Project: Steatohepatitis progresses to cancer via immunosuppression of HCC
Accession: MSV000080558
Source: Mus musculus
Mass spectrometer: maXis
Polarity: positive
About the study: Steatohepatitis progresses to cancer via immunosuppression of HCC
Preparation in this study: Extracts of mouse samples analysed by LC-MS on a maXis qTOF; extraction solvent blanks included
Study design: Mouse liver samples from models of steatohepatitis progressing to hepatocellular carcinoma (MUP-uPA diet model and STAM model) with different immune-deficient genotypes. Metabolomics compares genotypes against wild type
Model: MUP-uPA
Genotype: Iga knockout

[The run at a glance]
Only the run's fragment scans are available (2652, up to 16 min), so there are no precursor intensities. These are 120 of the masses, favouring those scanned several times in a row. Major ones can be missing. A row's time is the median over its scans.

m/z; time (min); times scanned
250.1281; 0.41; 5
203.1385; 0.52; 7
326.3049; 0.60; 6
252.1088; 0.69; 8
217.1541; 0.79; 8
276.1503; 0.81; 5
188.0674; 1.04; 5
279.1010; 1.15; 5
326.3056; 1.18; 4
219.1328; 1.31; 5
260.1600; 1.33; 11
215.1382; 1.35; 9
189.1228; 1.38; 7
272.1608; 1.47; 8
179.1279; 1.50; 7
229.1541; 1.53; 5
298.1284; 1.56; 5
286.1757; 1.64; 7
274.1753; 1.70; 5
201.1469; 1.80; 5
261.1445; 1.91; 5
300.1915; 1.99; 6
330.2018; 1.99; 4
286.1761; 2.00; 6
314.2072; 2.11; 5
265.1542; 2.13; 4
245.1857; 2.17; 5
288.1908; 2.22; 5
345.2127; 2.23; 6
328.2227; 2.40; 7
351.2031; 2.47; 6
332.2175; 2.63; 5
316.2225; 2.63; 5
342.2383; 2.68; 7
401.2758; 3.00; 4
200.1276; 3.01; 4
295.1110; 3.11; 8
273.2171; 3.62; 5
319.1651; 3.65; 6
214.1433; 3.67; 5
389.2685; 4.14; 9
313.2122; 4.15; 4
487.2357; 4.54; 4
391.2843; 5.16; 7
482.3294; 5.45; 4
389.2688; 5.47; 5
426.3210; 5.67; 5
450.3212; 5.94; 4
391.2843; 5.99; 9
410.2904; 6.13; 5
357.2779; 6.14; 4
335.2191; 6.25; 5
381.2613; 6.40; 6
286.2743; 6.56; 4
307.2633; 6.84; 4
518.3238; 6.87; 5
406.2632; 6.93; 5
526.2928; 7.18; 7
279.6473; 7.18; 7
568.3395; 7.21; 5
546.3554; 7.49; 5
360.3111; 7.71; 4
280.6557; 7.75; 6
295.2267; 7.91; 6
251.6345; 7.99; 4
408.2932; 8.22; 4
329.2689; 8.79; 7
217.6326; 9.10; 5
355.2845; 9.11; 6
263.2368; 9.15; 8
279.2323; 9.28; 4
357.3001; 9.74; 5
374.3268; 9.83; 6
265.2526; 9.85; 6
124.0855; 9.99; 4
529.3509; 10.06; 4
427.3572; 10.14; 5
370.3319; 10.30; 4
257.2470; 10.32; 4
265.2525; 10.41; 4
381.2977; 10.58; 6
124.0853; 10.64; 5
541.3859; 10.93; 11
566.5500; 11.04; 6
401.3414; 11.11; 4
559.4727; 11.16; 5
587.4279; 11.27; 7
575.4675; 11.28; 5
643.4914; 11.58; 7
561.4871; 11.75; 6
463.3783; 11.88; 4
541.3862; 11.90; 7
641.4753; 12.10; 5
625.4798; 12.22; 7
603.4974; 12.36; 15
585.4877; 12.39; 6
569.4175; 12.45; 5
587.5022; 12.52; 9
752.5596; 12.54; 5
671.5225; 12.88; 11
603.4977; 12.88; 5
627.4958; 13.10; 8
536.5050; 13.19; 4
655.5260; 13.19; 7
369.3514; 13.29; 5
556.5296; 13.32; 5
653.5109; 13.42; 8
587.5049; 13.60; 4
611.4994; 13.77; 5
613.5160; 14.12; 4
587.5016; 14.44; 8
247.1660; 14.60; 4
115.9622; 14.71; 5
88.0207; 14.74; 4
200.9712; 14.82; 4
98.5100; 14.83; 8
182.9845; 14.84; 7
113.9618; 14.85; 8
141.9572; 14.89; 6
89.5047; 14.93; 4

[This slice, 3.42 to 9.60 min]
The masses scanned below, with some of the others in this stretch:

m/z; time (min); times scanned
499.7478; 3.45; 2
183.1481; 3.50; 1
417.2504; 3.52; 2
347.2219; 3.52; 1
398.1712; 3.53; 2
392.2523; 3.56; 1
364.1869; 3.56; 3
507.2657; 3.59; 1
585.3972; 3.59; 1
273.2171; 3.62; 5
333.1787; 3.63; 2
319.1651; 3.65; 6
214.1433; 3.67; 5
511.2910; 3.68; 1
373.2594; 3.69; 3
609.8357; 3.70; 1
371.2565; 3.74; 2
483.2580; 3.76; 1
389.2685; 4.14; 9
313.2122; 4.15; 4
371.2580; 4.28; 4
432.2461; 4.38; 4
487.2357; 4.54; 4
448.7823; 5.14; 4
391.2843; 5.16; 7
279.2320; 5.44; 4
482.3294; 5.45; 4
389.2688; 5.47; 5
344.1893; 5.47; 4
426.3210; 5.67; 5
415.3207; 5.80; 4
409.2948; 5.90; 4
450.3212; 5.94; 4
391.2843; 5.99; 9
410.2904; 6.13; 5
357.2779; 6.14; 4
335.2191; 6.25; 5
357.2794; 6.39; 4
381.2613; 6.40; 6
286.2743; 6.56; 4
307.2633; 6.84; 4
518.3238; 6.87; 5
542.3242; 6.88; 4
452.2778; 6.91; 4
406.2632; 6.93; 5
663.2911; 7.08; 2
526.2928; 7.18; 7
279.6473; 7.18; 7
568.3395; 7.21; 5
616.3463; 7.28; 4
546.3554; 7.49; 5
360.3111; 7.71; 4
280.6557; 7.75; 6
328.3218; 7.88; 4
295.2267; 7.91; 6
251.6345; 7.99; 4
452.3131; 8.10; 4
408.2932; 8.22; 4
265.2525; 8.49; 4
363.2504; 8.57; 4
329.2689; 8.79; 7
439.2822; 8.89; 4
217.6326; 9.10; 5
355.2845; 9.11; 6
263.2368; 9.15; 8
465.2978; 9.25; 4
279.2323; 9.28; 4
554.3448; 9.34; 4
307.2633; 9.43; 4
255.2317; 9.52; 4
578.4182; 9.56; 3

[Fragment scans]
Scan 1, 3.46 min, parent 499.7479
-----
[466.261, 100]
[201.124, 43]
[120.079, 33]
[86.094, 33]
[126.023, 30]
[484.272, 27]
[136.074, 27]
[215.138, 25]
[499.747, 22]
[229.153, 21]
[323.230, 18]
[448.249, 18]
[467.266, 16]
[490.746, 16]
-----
No formula scored well. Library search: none.

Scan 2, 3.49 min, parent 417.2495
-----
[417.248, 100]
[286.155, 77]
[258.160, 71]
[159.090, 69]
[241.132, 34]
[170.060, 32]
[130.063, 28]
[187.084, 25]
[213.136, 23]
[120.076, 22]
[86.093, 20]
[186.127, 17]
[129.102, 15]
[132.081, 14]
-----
Ion C22H33N4O4+, likely [M+H]+ of C22H32N4O4; structure open.
Annotated peaks: m/z 120.076 C3H10N3O2+ | m/z 129.102 C6H13N2O+ | m/z 132.081 C9H10N+ | m/z 159.090 C10H11N2+ | m/z 170.060 C11H8NO+ | m/z 186.127 C13H16N+ | m/z 241.132 C15H17N2O+ (loss of C7H16N2O3) | m/z 258.160 C15H20N3O+ (loss of C7H13NO3) | m/z 286.155 C18H22O3+• | m/z 417.248 C22H33N4O4+ (precursor)
Structure candidates for C22H32N4O4 [M+H]+, most likely first: CC(C)CC(NC(=O)C(NC(=O)C(N)Cc1c[nH]c2ccccc12)C(C)C)C(=O)O, p=0.14 | CCC(C)C(NC(=O)C(NC(=O)C(N)Cc1c[nH]c2ccccc12)C(C)C)C(=O)O, p=0.10 | other, p=0.76

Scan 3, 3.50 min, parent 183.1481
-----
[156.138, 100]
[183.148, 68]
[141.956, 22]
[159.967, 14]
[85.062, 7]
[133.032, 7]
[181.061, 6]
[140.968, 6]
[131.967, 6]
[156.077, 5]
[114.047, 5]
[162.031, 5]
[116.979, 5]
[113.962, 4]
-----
Ion C10H19N2O+, likely [M+H]+ of C10H18N2O; structure open.
Annotated peaks: m/z 156.138 C9H18NO+ (loss of HCN) | m/z 183.148 C10H19N2O+ (precursor)

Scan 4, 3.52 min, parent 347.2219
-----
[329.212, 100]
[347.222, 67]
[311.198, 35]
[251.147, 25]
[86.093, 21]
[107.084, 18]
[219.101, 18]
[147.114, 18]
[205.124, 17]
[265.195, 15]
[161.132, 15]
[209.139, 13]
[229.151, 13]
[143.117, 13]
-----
Mass differences fit 2 H2O to 311.198. By mass alone: 161.132 C12H17+, 143.117 C7H15N2O+. No formula scored well. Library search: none.

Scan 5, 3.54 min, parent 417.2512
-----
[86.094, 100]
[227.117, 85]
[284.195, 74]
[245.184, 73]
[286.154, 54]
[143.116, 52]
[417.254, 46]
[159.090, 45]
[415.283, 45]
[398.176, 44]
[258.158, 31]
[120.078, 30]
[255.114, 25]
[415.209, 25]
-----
Best ion formula, uncertain: C22H33N4O4+. This scan alone may not settle the call.

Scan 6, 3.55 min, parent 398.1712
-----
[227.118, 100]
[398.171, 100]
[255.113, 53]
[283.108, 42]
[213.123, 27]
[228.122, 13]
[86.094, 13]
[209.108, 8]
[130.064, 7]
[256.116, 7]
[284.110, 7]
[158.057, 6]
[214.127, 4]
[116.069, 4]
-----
Ion C21H24N3O5+, likely [M+H]+ of C21H23N3O5; structure open.
Annotated peaks: m/z 130.064 C9H8N+ | m/z 213.123 C10H17N2O3+ (loss of C11H7NO2) | m/z 227.118 C14H15N2O+ (loss of C7H9NO4) | m/z 255.113 C15H15N2O2+ (loss of C6H9NO3) | m/z 283.108 C19H13N3+• | m/z 398.171 C21H24N3O5+ (precursor)
Structure candidates for C21H23N3O5 [M+H]+, most likely first: O=C(Cc1c[nH]c2ccccc12)C(=O)N1CCCC1C(=O)N1CCCC1C(=O)O (in silico), p=0.21 | other, p=0.79

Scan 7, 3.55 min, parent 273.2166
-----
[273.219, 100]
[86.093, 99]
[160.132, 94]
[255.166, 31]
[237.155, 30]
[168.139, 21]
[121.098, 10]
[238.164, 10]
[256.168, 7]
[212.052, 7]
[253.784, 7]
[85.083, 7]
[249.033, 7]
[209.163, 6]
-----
By mass alone: 160.132 C8H18NO2+. No formula scored well. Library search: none.

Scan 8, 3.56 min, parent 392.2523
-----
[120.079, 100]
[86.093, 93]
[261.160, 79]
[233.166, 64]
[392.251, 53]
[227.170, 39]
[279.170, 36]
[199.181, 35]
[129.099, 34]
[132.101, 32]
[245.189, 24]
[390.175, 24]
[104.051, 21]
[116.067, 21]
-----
By mass alone: 132.101 C6H14NO2+. No formula scored well. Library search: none.

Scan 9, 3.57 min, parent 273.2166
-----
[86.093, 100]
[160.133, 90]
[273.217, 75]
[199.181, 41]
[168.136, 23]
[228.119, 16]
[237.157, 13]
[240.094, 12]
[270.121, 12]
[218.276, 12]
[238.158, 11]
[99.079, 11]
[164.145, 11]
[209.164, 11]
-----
Best ion formula, uncertain: C14H29N2O3+. This scan alone may not settle the call.

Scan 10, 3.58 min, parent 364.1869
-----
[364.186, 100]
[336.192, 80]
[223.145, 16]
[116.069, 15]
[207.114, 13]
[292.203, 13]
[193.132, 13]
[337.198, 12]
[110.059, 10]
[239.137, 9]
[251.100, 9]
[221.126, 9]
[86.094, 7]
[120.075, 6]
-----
Ion formula C18H26N3O5+; adduct and structure open. This scan alone may not settle the call.

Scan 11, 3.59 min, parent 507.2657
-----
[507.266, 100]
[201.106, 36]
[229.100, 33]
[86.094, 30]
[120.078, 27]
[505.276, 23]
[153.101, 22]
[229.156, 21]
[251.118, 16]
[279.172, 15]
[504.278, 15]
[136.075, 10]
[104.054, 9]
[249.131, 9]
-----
By mass alone: 136.075 C8H10NO+. No formula scored well. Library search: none.

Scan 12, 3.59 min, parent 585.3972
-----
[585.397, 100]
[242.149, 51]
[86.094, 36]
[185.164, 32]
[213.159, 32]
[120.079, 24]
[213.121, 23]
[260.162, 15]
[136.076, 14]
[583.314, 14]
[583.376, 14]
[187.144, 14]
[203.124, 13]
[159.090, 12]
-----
Best ion formula, uncertain: C28H53N6O7+.
Annotated peaks: m/z 159.090 C10H11N2+ | m/z 185.164 C10H21N2O+ | m/z 203.124 C6H15N6O2+ | m/z 213.121 C8H15N5O2+• | m/z 213.159 C11H21N2O2+ | m/z 242.149 C11H20N3O3+ | m/z 260.162 C14H20N4O+• | m/z 585.397 C28H53N6O7+ (precursor)
Structure candidates for C28H52N6O7 [M+H]+, most likely first: CC(C)CC(N)C(=O)NC(C(=O)NC(CCC(N)=O)C(=O)NC(CC(C)C)C(=O)NC(CC(C)C)C(=O)O)C(C)C, p=0.22 | CCC(C)C(NC(=O)C(C)NC(=O)CN)C(=O)NC(C(=O)NC(C(=O)NC(CC(C)C)C(=O)O)C(C)C)C(C)CC, p=0.09 | CCCC(N)C(=O)NC(C(=O)NC(CC(C)C)C(=O)NC(CCC(N)=O)C(=O)NC(CC(C)C)C(=O)O)C(C)CC (in silico), p=0.04 | other, p=0.65

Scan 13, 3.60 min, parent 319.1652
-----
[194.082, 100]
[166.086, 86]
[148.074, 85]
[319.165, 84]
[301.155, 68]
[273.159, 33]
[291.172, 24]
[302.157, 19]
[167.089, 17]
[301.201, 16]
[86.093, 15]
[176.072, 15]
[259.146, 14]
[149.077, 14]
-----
Best ion formula, uncertain: C17H23N2O4+. This scan alone may not settle the call.

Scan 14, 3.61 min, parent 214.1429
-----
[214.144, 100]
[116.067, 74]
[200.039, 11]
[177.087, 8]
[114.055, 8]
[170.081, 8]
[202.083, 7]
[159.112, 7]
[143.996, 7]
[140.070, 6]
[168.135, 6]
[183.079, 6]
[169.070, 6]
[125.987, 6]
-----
Ion formula C11H20NO3+; adduct and structure open. This scan alone may not settle the call.

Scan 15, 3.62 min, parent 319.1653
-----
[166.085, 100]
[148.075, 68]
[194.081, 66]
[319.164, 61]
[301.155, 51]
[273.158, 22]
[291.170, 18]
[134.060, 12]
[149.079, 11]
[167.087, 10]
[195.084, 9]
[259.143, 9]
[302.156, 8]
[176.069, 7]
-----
Ion C17H23N2O4+, likely [M+H]+ of C17H22N2O4; structure open. This scan alone may not settle the call.
Annotated peaks: m/z 134.060 C8H8NO+ (loss of C9H15NO3) | m/z 148.075 C9H10NO+ (loss of C8H13NO3) | m/z 166.085 C9H12NO2+ (loss of C8H11NO2) | m/z 176.069 C10H10NO2+ (loss of C7H13NO2) | m/z 259.143 C15H19N2O2+ (loss of C2H4O2) | m/z 273.158 C16H21N2O2+ (loss of CH2O2) | m/z 319.164 C17H23N2O4+ (precursor)
Structure candidates for C17H22N2O4 [M+H]+, most likely first: CCc1c(Cc2[nH]c(C(=O)O)c(C)c2CC)[nH]c(C(=O)O)c1C, p=0.13 | other, p=0.87

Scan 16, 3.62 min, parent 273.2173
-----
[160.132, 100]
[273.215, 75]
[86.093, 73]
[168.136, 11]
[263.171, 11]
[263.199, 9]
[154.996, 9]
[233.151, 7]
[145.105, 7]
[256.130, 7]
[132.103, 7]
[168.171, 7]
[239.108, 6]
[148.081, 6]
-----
Best ion formula, uncertain: C14H29N2O3+.
Annotated peaks: m/z 160.132 C8H18NO2+ (loss of C6H11NO) | m/z 168.136 C10H18NO+ (loss of C4H11NO2) | m/z 273.215 C14H29N2O3+ (precursor)

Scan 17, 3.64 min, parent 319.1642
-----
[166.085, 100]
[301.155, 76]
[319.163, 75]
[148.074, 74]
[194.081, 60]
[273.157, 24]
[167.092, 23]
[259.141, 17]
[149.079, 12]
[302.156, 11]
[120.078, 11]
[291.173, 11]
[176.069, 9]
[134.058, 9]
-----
Ion C17H23N2O4+, likely [M+H]+ of C17H22N2O4; structure open. This scan alone may not settle the call.
Annotated peaks: m/z 148.074 C9H10NO+ (loss of C8H13NO3) | m/z 166.085 C9H12NO2+ (loss of C8H11NO2) | m/z 176.069 C10H10NO2+ (loss of C7H13NO2) | m/z 194.081 C10H12NO3+ (loss of C7H11NO) | m/z 319.163 C17H23N2O4+ (precursor)
Structure candidates for C17H22N2O4 [M+H]+, most likely first: CCc1c(Cc2[nH]c(C(=O)O)c(C)c2CC)[nH]c(C(=O)O)c1C, p=0.11 | other, p=0.89

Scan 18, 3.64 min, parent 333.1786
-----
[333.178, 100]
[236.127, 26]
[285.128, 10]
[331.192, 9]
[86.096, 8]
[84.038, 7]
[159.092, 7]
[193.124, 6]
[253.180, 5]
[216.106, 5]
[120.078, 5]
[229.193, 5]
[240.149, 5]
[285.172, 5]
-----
Best ion formula, uncertain: C16H26N2NaO4+.

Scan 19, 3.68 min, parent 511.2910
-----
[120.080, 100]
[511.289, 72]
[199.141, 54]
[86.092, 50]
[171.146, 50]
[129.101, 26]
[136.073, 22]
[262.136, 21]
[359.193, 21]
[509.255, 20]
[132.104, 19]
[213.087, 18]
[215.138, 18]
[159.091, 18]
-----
By mass alone: 159.091 C10H11N2+, 129.101 C6H13N2O+. No formula scored well. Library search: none.

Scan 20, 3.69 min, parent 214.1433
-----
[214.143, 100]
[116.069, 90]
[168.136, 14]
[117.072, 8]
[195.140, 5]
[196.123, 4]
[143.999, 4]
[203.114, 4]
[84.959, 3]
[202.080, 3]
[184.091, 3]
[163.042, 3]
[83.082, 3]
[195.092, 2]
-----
Ion formula C11H20NO3+; adduct and structure open. This scan alone may not settle the call.

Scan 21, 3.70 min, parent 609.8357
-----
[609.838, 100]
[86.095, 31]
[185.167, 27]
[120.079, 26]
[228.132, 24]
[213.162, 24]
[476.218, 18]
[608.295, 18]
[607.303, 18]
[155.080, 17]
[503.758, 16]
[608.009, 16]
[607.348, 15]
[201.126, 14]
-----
By mass alone: 155.080 C7H11N2O2+. No formula scored well. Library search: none.

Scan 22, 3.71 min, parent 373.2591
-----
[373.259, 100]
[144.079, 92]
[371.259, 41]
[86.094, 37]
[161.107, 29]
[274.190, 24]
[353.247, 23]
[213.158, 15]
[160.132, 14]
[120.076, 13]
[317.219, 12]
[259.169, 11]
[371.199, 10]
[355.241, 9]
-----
Ion C21H33N4O2+, likely [M+H]+ of C21H32N4O2; structure open. This scan alone may not settle the call.
Annotated peaks: m/z 120.076 C3H10N3O2+ | m/z 144.079 C10H10N+ | m/z 160.132 C8H18NO2+ | m/z 161.107 C10H13N2+ | m/z 213.158 C11H21N2O2+ (loss of C10H12N2) | m/z 259.169 C17H23O2+ (loss of C4H10N4) | m/z 274.190 C16H24N3O+ (loss of C5H9NO) | m/z 373.259 C21H33N4O2+ (precursor)

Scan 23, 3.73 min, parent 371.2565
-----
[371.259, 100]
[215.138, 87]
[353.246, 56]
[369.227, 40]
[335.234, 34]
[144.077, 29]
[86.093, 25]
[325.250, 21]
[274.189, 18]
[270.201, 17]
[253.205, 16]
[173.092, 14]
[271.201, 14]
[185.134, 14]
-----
Mass differences fit 2 H2O to 335.234, CH2O2 to 325.250. No formula scored well. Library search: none.

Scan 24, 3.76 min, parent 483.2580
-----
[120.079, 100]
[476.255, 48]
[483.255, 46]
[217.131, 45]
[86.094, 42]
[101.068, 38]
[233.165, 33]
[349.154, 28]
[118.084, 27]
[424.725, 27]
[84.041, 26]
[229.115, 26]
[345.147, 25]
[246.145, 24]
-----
No formula scored well. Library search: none.

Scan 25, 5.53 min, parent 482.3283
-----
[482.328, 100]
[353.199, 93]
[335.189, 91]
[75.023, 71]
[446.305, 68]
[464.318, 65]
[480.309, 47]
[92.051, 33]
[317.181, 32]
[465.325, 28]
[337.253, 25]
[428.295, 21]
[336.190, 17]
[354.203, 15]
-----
Ion C27H48NO4S+, likely [M+H]+ of C27H47NO4S; structure open.
Annotated peaks: m/z 335.189 C19H29NO2S+• | m/z 353.199 C19H31NO3S+• | m/z 428.295 C27H42NOS+ (loss of 3 H2O) | m/z 446.305 C27H44NO2S+ (loss of 2 H2O) | m/z 464.318 C27H46NO3S+ (loss of H2O) | m/z 465.325 C27H47NO3S+• | m/z 482.328 C27H48NO4S+ (precursor)
Structure candidates for C27H47NO4S [M+H]+, most likely first: CSCCNC(=O)CCC(C)C1CCC2C3C(O)C(O)C4CC(O)CCC4(C)C3CCC12C, p=0.26 | CSCCNC(=O)CCC(C)C1CCC2C3C(O)CC4CC(O)CCC4(C)C3CC(O)C12C, p=0.11 | CSCCNC1CCC2(C)C(C1)CC(O)C1C2CC(O)C2(C)C(C(C)CCC(=O)O)CCC12, p=0.07 | other, p=0.56

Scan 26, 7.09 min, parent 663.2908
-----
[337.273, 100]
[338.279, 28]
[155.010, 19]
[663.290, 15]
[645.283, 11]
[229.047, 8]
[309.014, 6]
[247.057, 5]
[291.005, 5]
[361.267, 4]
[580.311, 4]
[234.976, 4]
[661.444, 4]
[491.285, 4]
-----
Formula only (level 4): C35H40F2N6O3S, [M+H]+.

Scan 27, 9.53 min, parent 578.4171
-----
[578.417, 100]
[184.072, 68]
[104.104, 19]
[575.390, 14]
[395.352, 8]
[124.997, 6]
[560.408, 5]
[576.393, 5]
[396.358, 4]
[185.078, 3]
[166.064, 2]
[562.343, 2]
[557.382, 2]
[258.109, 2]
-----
[M+H]+ of LPC 22:1, C30H60NO7P.
Annotated peaks: m/z 184.072 C5H15NO4P+ | m/z 395.352 C28H45N+• | m/z 578.417 C30H61NO7P+ (precursor)

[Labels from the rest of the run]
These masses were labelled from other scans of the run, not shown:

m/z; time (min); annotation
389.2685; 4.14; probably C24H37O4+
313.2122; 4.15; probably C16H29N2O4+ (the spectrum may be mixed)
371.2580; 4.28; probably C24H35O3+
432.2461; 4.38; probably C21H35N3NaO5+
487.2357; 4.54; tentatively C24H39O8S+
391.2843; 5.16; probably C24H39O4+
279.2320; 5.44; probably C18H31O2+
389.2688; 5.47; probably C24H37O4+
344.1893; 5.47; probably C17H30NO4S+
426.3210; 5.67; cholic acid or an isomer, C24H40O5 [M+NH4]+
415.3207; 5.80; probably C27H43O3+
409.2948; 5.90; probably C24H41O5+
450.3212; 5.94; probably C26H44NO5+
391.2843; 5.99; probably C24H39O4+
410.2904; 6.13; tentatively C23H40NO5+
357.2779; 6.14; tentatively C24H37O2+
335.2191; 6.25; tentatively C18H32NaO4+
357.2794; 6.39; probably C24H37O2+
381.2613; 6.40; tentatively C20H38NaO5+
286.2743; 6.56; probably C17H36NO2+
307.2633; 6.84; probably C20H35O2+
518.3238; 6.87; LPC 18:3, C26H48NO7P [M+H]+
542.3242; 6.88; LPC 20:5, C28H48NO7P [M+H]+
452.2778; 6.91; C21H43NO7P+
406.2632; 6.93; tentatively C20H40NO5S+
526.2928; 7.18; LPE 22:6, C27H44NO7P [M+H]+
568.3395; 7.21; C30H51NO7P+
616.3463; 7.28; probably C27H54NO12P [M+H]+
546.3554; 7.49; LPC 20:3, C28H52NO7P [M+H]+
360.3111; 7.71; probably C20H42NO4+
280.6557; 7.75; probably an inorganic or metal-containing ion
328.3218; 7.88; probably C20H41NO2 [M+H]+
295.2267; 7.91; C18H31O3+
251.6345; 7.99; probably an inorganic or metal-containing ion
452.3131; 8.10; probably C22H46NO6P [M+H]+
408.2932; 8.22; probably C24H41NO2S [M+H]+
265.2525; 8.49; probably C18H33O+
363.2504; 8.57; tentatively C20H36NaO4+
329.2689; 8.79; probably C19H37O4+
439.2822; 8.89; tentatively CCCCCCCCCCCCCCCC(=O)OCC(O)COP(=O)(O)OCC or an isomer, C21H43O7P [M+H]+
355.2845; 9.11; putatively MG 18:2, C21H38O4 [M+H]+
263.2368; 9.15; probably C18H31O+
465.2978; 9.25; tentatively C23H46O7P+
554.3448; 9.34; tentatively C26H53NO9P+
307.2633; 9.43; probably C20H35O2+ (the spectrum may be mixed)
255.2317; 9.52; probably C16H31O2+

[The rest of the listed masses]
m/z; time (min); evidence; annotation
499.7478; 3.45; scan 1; unknown
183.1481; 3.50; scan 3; probably C10H18N2O [M+H]+
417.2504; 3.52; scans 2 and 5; probably C22H32N4O4 [M+H]+
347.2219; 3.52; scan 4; unknown
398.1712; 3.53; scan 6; probably C21H23N3O5 [M+H]+
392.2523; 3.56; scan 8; unknown
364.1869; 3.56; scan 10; probably C18H26N3O5+
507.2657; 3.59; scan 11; unknown
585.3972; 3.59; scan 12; tentatively C28H53N6O7+
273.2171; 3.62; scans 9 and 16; tentatively C14H29N2O3+
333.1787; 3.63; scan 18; tentatively C16H26N2NaO4+
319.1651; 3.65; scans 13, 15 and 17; probably C17H22N2O4 [M+H]+
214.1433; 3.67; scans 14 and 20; probably C11H20NO3+
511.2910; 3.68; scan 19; unknown
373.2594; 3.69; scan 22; probably C21H32N4O2 [M+H]+
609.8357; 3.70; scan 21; unknown
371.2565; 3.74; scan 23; unknown
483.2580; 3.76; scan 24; unknown
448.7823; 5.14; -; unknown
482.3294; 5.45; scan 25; probably C27H47NO4S [M+H]+
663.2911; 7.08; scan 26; probably C35H40F2N6O3S [M+H]+
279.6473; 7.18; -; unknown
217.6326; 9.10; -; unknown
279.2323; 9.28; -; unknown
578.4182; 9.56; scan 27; LPC 22:1, C30H60NO7P [M+H]+